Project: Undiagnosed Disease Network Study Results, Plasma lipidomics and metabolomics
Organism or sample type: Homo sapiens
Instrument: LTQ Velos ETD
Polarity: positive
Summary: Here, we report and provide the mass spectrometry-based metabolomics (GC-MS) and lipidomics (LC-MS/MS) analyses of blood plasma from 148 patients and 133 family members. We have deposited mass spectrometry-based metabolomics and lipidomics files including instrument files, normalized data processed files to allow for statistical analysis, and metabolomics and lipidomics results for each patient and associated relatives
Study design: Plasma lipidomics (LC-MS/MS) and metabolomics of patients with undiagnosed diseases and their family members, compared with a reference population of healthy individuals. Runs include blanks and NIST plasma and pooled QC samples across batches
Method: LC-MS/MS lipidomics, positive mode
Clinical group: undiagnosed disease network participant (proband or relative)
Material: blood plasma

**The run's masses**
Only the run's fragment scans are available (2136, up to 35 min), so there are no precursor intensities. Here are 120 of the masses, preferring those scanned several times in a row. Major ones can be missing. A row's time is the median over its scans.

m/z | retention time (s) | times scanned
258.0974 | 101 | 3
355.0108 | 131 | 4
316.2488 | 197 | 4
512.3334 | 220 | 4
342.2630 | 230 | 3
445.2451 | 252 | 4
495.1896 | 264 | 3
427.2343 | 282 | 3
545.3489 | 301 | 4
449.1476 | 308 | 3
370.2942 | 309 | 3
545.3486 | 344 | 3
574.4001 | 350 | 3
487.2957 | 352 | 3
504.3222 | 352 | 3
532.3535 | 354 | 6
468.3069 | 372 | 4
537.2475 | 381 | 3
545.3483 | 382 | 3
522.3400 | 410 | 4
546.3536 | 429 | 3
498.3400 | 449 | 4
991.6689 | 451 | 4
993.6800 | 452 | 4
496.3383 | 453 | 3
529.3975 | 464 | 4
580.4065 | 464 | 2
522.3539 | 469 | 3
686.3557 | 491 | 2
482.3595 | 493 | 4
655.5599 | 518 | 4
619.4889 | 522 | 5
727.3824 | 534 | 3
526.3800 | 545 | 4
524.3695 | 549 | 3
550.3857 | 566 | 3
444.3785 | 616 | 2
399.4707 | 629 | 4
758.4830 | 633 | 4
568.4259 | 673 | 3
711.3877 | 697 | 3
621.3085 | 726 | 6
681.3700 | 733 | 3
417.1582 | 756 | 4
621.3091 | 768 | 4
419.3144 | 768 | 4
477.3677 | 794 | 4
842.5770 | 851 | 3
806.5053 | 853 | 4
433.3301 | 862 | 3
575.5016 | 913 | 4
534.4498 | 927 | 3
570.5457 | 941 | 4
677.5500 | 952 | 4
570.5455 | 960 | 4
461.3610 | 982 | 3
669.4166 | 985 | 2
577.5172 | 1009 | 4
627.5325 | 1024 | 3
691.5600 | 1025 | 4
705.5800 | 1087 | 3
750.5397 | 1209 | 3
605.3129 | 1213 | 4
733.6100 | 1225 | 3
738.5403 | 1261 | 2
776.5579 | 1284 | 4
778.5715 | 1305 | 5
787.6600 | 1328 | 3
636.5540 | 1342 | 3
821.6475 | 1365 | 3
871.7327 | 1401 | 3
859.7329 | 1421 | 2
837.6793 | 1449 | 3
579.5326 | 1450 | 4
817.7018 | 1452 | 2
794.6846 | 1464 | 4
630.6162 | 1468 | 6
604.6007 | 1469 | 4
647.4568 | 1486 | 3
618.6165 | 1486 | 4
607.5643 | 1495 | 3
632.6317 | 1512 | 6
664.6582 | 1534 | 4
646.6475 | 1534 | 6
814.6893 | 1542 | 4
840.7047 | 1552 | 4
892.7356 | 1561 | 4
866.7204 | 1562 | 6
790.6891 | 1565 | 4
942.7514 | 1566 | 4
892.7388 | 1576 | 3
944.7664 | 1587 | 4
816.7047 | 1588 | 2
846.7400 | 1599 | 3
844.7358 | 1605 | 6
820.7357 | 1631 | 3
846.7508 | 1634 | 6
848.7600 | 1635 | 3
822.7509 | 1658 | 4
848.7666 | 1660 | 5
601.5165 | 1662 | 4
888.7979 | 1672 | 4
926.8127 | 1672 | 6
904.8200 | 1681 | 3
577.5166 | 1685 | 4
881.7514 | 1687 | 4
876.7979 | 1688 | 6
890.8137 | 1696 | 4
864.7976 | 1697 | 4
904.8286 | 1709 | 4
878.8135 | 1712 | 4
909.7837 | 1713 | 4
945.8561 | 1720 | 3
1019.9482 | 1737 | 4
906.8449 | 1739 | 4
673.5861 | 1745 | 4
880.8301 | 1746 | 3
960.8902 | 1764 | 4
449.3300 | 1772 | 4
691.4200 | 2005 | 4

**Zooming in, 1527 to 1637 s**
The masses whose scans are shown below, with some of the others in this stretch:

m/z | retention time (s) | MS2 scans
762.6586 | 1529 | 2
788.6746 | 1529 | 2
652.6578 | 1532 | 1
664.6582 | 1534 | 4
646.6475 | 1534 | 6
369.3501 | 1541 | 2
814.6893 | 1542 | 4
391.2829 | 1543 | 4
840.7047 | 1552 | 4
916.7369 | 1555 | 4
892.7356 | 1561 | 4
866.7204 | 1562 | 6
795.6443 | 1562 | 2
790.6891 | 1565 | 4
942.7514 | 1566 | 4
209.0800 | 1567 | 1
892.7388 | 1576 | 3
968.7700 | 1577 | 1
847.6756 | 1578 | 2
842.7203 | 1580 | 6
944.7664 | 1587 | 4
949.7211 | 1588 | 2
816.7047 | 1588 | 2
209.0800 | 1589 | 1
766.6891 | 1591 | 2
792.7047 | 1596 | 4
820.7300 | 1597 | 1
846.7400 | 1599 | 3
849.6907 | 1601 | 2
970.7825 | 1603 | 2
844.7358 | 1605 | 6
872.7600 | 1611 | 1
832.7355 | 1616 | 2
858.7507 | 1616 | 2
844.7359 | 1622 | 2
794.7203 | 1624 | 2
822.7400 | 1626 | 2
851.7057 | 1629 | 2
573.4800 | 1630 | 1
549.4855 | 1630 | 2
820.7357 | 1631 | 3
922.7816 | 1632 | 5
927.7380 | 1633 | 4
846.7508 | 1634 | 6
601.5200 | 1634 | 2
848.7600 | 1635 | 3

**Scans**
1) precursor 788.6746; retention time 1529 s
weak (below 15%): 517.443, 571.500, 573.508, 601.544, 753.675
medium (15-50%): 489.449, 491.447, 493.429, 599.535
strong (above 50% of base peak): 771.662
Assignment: Tentative composition C49H90NO6+.

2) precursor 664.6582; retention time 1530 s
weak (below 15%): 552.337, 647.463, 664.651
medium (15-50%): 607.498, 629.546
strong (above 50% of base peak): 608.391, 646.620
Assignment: The ion is C43H86NO3+. A better scan would help confirm this. Some main peaks are unassigned, so the spectrum may be mixed.

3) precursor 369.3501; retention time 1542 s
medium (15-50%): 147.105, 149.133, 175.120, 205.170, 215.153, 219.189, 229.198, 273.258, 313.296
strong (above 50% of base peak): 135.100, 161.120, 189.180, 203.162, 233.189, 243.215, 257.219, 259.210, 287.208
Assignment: The ion is C27H45+. A better scan would help confirm this. Some main peaks are unassigned, so the spectrum may be mixed.

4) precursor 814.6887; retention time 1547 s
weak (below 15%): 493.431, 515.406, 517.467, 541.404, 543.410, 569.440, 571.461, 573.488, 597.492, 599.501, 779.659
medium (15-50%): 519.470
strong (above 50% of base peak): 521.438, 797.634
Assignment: Tentative composition C51H92NO6+. Some main peaks are unassigned, so the spectrum may be mixed.

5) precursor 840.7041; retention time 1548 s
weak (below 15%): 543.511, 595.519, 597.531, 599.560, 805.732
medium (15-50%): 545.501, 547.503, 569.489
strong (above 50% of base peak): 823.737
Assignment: The ion is C53H94NO6+. A better scan would help confirm this. Some main peaks are unassigned, so the spectrum may be mixed.

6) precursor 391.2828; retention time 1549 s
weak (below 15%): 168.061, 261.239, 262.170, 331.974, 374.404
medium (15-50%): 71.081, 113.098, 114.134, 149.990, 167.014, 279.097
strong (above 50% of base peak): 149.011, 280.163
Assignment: The ion is C24H39O4+. A better scan would help confirm this. Some main peaks are unassigned, so the spectrum may be mixed.

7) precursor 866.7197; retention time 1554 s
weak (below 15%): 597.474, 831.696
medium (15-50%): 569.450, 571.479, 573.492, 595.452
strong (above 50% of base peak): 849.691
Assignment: The ion is C55H96NO6+. A better scan would help confirm this.

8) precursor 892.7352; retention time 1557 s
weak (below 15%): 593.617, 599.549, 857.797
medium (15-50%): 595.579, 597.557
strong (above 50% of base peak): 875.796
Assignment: Tentative composition C57H98NO6+.

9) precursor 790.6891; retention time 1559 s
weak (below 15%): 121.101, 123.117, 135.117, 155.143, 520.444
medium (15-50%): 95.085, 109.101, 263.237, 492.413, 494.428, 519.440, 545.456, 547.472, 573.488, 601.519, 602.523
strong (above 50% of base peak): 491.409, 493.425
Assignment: Lipid: TG 46:3 (C49H88O6, [M+NH4]+). Sum composition; the individual chains are not resolved.
Peak assignments: m/z 95.085 C7H11+ | m/z 109.101 C8H13+ | m/z 121.101 C9H13+ | m/z 123.117 C9H15+ | m/z 135.117 C10H15+ | m/z 155.143 C10H19O+ | m/z 263.237 C18H31O+ | m/z 491.409 C31H55O4+ | m/z 493.425 C31H57O4+ | m/z 519.440 C33H59O4+ | m/z 545.456 C35H61O4+ | m/z 547.472 C35H63O4+ | m/z 573.488 C37H65O4+ | m/z 601.519 C39H69O4+

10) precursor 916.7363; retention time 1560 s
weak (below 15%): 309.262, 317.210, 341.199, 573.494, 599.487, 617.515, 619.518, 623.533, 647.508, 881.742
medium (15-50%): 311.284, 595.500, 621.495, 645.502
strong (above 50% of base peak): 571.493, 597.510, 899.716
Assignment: Tentative composition C59H98NO6+.

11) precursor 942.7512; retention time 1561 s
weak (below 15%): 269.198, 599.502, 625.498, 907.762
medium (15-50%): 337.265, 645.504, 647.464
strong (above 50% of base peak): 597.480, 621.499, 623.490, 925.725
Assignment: Tentative composition C61H100NO6+. A better scan would help confirm this.
Peak assignments: m/z 599.502 C39H67O4+ | m/z 623.490 C40H65NO4+• | m/z 625.498 C44H65O2+ | m/z 647.464 C42H63O5+ | m/z 925.725 C61H97O6+ (NH3 lost)

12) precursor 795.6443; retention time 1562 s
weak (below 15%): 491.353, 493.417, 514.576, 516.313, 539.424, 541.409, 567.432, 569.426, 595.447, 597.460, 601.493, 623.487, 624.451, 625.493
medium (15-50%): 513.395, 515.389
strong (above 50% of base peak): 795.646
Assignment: Comes out with scan 9, and together they fit one molecule, C49H88O6, as [M+NH4]+ there and [M+Na]+ here. The ion is then C49H88NaO6+.

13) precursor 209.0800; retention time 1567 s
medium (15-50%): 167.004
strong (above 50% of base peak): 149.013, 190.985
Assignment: Tentative composition C11H13O4+. A better scan would help confirm this. Some main peaks are unassigned, so the spectrum may be mixed.

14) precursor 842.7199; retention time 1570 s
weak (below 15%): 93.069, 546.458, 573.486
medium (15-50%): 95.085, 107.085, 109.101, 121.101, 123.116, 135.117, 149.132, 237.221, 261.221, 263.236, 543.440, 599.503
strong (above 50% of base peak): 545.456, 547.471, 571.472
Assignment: Level 3: TG 50:5 | C53H92O6 | [M+NH4]+.
Peak assignments: m/z 93.069 C7H9+ | m/z 95.085 C7H11+ | m/z 107.085 C8H11+ | m/z 109.101 C8H13+ | m/z 121.101 C9H13+ | m/z 123.116 C9H15+ | m/z 135.117 C10H15+ | m/z 149.132 C11H17+ | m/z 237.221 C16H29O+ | m/z 261.221 C18H29O+ | m/z 263.236 C18H31O+ | m/z 543.440 C35H59O4+ | m/z 545.456 C35H61O4+ | m/z 547.471 C35H63O4+ | m/z 571.472 C37H63O4+ | m/z 573.486 C37H65O4+ | m/z 599.503 C39H67O4+

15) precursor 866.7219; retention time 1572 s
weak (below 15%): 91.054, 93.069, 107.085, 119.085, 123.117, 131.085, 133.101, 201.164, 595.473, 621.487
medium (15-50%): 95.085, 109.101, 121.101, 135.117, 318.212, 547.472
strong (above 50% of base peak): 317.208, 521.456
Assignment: Tentative composition C55H96NO6+.
Peak assignments: m/z 91.054 C7H7+ | m/z 93.069 C7H9+ | m/z 95.085 C7H11+ | m/z 107.085 C8H11+ | m/z 109.101 C8H13+ | m/z 119.085 C9H11+ | m/z 121.101 C9H13+ | m/z 123.117 C9H15+ | m/z 131.085 C10H11+ | m/z 133.101 C10H13+ | m/z 135.117 C10H15+ | m/z 201.164 C15H21+ | m/z 521.456 C33H61O4+ | m/z 547.472 C35H63O4+ | m/z 595.473 C39H63O4+ | m/z 621.487 C41H65O4+

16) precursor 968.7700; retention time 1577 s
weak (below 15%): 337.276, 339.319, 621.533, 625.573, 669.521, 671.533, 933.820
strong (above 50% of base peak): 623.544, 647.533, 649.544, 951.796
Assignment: The ion is C63H102NO6+. A better scan would help confirm this.
Peak assignments: m/z 623.544 C45H69N+• | m/z 625.573 C39H77O5+ | m/z 649.544 C43H71NO3+• | m/z 669.521 C46H69O3+

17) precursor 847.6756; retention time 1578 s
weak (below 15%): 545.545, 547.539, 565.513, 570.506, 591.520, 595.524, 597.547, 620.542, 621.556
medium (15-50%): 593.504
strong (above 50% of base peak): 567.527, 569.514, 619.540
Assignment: Elutes with scan 14, and the two masses fit one molecule, C53H92O6, as [M+NH4]+ there and [M+Na]+ here. That would make the ion C53H92NaO6+.
Peak assignments: m/z 547.539 C35H72NaO2+ | m/z 565.513 C34H70NaO4+ | m/z 569.514 C35H69O5+ | m/z 595.524 C35H72NaO5+ | m/z 619.540 C41H72NaO2+ | m/z 621.556 C41H74NaO2+

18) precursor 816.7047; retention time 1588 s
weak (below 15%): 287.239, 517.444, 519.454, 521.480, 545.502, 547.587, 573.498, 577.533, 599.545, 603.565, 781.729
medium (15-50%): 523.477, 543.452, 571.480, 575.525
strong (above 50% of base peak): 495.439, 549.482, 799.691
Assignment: The ion is C51H94NO6+.

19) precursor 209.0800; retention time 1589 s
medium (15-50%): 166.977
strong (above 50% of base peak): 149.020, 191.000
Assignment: Tentative composition C11H13O4+. A better scan would help confirm this. Some main peaks are unassigned, so the spectrum may be mixed.

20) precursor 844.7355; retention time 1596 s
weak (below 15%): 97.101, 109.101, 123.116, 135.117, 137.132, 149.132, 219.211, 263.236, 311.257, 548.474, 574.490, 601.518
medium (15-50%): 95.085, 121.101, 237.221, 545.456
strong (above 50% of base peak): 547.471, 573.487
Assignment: Lipid: TG 50:4 (C53H94O6, [M+NH4]+).
Peak assignments: m/z 95.085 C7H11+ | m/z 97.101 C7H13+ | m/z 109.101 C8H13+ | m/z 121.101 C9H13+ | m/z 123.116 C9H15+ | m/z 135.117 C10H15+ | m/z 137.132 C10H17+ | m/z 149.132 C11H17+ | m/z 219.211 C16H27+ | m/z 237.221 C16H29O+ | m/z 263.236 C18H31O+ | m/z 311.257 C19H35O3+ | m/z 545.456 C35H61O4+ | m/z 547.471 C35H63O4+ | m/z 573.487 C37H65O4+ | m/z 601.518 C39H69O4+

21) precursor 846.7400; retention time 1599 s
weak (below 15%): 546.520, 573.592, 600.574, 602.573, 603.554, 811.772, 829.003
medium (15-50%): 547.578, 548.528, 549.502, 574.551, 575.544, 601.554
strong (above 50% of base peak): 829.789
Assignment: Tentative composition C53H98NO6+. The selected precursor is its M+2 isotope peak.

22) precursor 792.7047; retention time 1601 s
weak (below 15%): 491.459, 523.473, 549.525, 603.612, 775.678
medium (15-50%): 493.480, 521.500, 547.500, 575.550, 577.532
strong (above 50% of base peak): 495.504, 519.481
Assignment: Tentative composition C49H94NO6+.

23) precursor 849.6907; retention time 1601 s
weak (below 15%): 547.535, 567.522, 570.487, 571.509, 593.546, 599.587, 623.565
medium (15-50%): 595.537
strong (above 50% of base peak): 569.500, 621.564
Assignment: Appears at about the same time as scan 20, and together they fit one molecule, C53H94O6, as [M+NH4]+ there and [M+Na]+ here. That would make the ion C53H94NaO6+.

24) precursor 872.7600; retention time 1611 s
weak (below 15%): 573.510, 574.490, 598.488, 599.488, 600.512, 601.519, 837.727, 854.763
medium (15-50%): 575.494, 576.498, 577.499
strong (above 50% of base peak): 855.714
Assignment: The ion is C55H100NO6+. The selected precursor is its M+2 isotope peak.

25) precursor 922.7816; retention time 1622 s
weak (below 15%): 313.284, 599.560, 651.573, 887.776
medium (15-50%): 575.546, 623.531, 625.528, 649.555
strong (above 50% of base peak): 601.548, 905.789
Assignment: The ion is C59H104NO6+. A better scan would help confirm this.

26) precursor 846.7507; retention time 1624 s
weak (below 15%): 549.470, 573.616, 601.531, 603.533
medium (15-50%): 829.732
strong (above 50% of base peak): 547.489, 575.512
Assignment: Tentative composition C53H100NO6+.

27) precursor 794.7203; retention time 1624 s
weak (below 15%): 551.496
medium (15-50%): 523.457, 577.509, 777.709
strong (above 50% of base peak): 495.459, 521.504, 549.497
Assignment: Tentative composition C49H96NO6+.

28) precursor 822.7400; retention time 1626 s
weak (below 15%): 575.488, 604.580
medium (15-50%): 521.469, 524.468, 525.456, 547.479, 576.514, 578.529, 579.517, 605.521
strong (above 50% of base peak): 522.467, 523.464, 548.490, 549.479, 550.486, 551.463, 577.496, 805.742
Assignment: Tentative composition C51H98NO6+. The selected precursor is its M+2 isotope peak.

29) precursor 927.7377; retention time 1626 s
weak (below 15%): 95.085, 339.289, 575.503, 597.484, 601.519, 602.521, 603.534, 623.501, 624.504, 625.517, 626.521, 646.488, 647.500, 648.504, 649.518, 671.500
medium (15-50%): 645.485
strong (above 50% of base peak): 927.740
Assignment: Tentative composition C59H100NaO6+.
Peak assignments: m/z 95.085 C7H11+ | m/z 339.289 C21H39O3+ | m/z 575.503 C37H67O4+ | m/z 601.519 C39H69O4+ | m/z 603.534 C39H71O4+ | m/z 671.500 C43H68NaO4+ | m/z 927.740 C59H100NaO6+ (precursor)

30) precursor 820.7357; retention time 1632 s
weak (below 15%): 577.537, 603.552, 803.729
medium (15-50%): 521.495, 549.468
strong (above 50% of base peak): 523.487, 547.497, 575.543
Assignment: Tentative composition C51H98NO6+. A better scan would help confirm this.

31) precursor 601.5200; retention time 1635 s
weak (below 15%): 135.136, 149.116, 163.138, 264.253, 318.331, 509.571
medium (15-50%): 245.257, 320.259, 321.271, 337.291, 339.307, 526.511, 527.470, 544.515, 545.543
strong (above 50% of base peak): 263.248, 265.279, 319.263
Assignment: Tentative composition C39H69O4+. A better scan would help confirm this.

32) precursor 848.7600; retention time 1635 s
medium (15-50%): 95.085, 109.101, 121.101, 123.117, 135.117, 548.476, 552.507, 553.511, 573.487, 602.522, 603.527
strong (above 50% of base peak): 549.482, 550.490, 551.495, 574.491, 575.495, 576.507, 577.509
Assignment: The ion is C53H100NO6+. The selected precursor is its M+2 isotope peak.

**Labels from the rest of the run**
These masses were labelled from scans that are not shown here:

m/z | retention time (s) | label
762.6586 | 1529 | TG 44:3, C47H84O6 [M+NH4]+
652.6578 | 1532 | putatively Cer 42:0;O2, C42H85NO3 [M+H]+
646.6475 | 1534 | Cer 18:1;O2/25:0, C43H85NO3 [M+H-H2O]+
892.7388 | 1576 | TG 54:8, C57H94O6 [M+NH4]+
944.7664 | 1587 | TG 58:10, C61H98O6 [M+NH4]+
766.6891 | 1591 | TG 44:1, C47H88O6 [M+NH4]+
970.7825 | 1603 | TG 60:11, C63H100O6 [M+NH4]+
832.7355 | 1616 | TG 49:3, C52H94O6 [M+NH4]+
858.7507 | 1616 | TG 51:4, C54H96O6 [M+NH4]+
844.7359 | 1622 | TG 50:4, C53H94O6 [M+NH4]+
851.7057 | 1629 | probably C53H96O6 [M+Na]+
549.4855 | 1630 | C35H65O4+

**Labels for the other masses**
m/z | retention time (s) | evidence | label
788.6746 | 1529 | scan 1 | tentatively C49H90NO6+
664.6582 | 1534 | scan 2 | probably C43H86NO3+ (the spectrum may be mixed)
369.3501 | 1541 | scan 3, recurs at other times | probably C27H45+ (the spectrum may be mixed) (perhaps background, or a peak's tail)
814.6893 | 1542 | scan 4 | tentatively C51H92NO6+ (the spectrum may be mixed)
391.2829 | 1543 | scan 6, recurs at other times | probably C24H39O4+ (the spectrum may be mixed) (perhaps background, or a peak's tail)
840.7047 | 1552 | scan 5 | probably C53H94NO6+ (the spectrum may be mixed)
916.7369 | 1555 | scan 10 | tentatively C59H98NO6+
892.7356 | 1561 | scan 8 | tentatively C57H98NO6+
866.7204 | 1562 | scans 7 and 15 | probably C55H96NO6+
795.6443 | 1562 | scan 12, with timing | probably [M+Na]+ of the molecule that gives 790.6891 (TG 46:3)
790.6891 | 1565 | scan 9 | TG 46:3, C49H88O6 [M+NH4]+
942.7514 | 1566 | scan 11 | tentatively C61H100NO6+
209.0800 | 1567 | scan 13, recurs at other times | tentatively C11H13O4+ (the spectrum may be mixed) (perhaps background, or a peak's tail)
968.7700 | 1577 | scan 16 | probably C63H102NO6+
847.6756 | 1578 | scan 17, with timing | probably [M+Na]+ of the molecule that gives 842.7203 (TG 50:5)
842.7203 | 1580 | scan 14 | TG 50:5, C53H92O6 [M+NH4]+
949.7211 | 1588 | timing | probably [M+Na]+ of the molecule that gives 944.7664 (TG 58:10)
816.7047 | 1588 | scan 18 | probably C51H94NO6+
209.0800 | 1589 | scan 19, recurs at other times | tentatively C11H13O4+ (the spectrum may be mixed) (perhaps background, or a peak's tail)
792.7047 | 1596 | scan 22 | tentatively C49H94NO6+
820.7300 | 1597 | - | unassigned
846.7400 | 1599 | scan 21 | perhaps an isotope peak of C53H98NO6+
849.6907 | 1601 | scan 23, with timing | probably [M+Na]+ of the molecule that gives 844.7358 (TG 50:4)
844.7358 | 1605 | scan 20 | TG 50:4, C53H94O6 [M+NH4]+
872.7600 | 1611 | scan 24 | perhaps an isotope peak of C55H100NO6+
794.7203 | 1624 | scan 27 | tentatively C49H96NO6+
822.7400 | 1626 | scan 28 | perhaps an isotope peak of C51H98NO6+
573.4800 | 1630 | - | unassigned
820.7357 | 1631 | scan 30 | tentatively C51H98NO6+
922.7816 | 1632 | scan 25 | probably C59H104NO6+
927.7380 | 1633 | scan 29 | tentatively C59H100NaO6+
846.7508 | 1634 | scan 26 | tentatively C53H100NO6+
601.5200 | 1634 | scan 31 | tentatively C39H69O4+
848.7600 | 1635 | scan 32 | perhaps an isotope peak of C53H100NO6+

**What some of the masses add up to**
- At 1565 s, 2 masses probably come from one molecule, TG 46:3 (C49H88O6): 790.6891 [M+NH4]+ and 795.6443 [M+Na]+.
- At 1580 s, 2 masses probably come from one molecule, TG 50:5 (C53H92O6): 842.7203 [M+NH4]+ and 847.6756 [M+Na]+.
- At 1587 s, 2 masses probably come from one molecule, TG 58:10 (C61H98O6): 944.7664 [M+NH4]+ and 949.7211 [M+Na]+.
- At 1605 s, 2 masses probably come from one molecule, TG 50:4 (C53H94O6): 844.7358 [M+NH4]+ and 849.6907 [M+Na]+.